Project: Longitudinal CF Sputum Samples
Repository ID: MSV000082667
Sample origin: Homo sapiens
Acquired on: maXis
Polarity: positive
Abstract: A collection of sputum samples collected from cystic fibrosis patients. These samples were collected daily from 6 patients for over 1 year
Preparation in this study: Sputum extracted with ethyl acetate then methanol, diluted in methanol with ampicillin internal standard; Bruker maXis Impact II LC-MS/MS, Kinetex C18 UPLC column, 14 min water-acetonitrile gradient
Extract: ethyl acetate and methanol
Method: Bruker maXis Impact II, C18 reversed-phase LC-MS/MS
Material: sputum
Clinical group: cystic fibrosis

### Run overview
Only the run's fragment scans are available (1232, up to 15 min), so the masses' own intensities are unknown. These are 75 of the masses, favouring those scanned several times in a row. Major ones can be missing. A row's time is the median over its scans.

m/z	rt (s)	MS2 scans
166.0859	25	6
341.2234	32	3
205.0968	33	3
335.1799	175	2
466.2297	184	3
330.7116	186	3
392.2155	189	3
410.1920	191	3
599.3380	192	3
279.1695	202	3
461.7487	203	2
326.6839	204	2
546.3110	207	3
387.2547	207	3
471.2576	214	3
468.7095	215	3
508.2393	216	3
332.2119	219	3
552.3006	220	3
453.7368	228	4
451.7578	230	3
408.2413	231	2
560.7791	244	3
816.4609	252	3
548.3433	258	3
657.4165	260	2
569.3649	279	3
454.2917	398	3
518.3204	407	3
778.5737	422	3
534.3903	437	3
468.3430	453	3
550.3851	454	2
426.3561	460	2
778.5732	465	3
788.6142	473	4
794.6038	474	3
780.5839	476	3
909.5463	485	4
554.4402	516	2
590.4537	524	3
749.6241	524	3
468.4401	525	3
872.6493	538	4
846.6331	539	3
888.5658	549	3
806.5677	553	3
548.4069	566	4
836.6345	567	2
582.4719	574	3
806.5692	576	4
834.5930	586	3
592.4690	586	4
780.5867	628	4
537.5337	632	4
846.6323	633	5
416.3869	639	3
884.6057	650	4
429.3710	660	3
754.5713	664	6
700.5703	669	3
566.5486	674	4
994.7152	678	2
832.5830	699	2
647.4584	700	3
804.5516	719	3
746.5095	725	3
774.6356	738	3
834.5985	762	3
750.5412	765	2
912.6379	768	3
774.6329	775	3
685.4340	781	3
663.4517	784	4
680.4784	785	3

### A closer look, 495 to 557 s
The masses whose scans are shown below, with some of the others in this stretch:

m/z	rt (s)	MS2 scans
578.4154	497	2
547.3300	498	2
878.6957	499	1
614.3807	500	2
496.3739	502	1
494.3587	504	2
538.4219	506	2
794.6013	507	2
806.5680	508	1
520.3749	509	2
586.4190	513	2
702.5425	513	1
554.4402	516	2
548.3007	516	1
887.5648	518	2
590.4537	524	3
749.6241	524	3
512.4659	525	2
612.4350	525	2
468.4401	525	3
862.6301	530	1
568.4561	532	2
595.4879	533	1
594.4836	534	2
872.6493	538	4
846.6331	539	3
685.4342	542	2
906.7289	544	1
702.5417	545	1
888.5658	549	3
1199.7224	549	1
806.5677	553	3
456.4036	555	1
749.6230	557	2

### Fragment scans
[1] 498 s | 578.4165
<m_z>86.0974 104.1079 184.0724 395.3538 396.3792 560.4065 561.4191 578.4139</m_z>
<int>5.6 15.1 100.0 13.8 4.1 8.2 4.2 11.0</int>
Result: Fragments are those of a lysophosphatidylcholine. Mass fits LPC 22:1, C30H60NO7P, as [M+H]+. The chain is known only by its carbons and double bonds.

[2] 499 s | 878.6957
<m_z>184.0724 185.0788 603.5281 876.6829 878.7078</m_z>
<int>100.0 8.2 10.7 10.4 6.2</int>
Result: Lipid: PC O-44:5 (C52H96NO7P, [M+H]+). Sum composition; the individual chains are not resolved.

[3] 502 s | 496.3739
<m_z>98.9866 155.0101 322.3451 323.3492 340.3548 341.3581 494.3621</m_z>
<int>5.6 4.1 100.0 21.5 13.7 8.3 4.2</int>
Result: Ion C25H55NO6P+, likely [M+H]+ of C25H54NO6P; structure open. Estimated probability 0.95. Class: Glycerophospholipids.

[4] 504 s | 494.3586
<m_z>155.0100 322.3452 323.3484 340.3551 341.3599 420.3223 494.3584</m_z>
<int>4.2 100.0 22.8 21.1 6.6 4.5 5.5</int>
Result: C25H52NO6P, seen as [M+H]+: LPE O-20:1. Belongs to ether lysophosphatidylethanolamine.

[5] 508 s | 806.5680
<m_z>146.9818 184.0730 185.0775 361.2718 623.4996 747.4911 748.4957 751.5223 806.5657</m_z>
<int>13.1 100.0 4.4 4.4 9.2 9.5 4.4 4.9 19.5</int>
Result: Ion C46H81NO8P+, likely [M+H]+ of C46H80NO8P; structure open. Estimated probability 0.93. Class: Glycerophospholipids.

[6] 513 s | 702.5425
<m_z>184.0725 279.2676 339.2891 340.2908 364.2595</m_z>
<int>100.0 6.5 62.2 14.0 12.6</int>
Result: The ion is C39H77NO7P+. Estimated probability 1.00. Class: Glycerophospholipids.

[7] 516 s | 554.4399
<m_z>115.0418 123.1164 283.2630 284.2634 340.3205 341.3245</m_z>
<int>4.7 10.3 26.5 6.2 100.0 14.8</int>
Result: The ion is C32H60NO6+. Estimated probability 0.96. Class: Fatty Acyls.

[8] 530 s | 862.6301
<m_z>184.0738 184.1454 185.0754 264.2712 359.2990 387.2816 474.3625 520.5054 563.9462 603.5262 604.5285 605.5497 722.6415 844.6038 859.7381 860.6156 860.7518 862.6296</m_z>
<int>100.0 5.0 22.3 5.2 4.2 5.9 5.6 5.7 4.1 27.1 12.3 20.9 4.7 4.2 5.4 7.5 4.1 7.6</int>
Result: phosphatidylcholine; PC 42:6; C50H88NO8P; [M+H]+.

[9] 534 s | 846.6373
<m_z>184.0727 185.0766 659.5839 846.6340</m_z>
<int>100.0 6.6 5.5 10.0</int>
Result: A weak lead: PC O-42:7, C50H88NO7P, [M+H]+. This scan alone may not settle the call. Estimated probability 0.63.

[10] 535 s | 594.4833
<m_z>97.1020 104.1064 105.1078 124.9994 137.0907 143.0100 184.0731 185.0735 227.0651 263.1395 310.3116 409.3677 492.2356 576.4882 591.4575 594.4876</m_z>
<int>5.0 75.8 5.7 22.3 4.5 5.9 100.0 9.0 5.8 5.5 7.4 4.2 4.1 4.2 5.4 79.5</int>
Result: Ion C32H69NO6P+, likely [M+H]+ of C32H68NO6P; structure open. Estimated probability 0.93. Class: Glycerophospholipids.

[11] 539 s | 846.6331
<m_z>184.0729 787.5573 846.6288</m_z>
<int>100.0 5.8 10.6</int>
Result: A weak lead: PC O-42:7, C50H88NO7P, [M+H]+. This scan alone may not settle the call. Estimated probability 0.67.

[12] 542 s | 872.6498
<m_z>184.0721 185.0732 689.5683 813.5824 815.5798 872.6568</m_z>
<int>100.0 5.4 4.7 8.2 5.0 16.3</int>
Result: Ion formula probably C52H91NO7P+. This scan alone may not settle the call. Estimated probability 0.72.

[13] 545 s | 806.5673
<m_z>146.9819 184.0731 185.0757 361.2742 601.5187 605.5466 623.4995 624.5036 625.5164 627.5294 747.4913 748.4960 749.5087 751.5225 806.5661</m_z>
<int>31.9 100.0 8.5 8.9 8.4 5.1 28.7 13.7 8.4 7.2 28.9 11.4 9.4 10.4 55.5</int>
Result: Ion C46H81NO8P+, likely [M+H]+ of C46H80NO8P; structure open. Estimated probability 0.92. Class: Glycerophospholipids.

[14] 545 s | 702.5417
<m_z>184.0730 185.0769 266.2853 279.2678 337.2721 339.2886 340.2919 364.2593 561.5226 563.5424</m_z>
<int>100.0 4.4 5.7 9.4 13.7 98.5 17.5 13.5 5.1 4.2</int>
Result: The ion is C39H77NO7P+. Estimated probability 1.00. Class: Glycerophospholipids.

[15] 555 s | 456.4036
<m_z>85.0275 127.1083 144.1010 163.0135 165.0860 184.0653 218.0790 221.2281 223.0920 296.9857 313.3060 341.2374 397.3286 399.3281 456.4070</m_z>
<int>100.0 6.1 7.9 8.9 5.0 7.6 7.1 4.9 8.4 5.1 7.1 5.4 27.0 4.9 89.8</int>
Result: Fragments are those of a acylcarnitine. Mass fits CAR 20:0, C27H53NO4, as [M+H]+. Branching and the place of the chain on the backbone are not determined.

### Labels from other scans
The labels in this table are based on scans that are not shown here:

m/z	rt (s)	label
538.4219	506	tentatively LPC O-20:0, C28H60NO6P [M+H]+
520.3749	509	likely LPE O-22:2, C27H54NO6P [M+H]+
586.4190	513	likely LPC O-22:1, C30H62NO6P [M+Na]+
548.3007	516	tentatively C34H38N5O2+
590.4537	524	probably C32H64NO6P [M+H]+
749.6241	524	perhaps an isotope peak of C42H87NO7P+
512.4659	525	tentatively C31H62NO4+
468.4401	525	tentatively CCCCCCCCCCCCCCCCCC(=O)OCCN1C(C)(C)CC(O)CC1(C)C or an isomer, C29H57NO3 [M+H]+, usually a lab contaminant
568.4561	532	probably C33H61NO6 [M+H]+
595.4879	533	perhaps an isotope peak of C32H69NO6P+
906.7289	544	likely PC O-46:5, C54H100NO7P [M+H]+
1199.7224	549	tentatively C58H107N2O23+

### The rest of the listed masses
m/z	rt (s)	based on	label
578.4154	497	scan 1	LPC 22:1, C30H60NO7P [M+H]+
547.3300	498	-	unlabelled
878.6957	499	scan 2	PC O-44:5, C52H96NO7P [M+H]+
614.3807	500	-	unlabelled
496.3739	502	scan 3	probably C25H54NO6P [M+H]+
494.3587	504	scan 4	putatively LPE O-20:1, C25H52NO6P [M+H]+
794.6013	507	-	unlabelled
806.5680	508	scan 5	probably C46H80NO8P [M+H]+
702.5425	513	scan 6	C39H77NO7P+
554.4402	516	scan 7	C32H60NO6+
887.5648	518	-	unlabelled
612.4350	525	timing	probably [M+Na]+ of the molecule that gives 590.4537 (C32H64NO6P)
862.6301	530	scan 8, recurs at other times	PC 42:6, C50H88NO8P [M+H]+ (perhaps background, or a peak's tail)
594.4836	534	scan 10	probably C32H68NO6P [M+H]+
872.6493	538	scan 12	tentatively C52H91NO7P+
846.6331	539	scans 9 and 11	tentatively PC O-42:7, C50H88NO7P [M+H]+
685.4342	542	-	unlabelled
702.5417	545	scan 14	C39H77NO7P+
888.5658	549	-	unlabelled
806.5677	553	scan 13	probably C46H80NO8P [M+H]+
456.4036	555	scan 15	CAR 20:0, C27H53NO4 [M+H]+
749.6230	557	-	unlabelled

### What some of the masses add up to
- At 524 s, 2 masses probably come from one molecule, C32H64NO6P: 590.4537 [M+H]+ and 612.4350 [M+Na]+.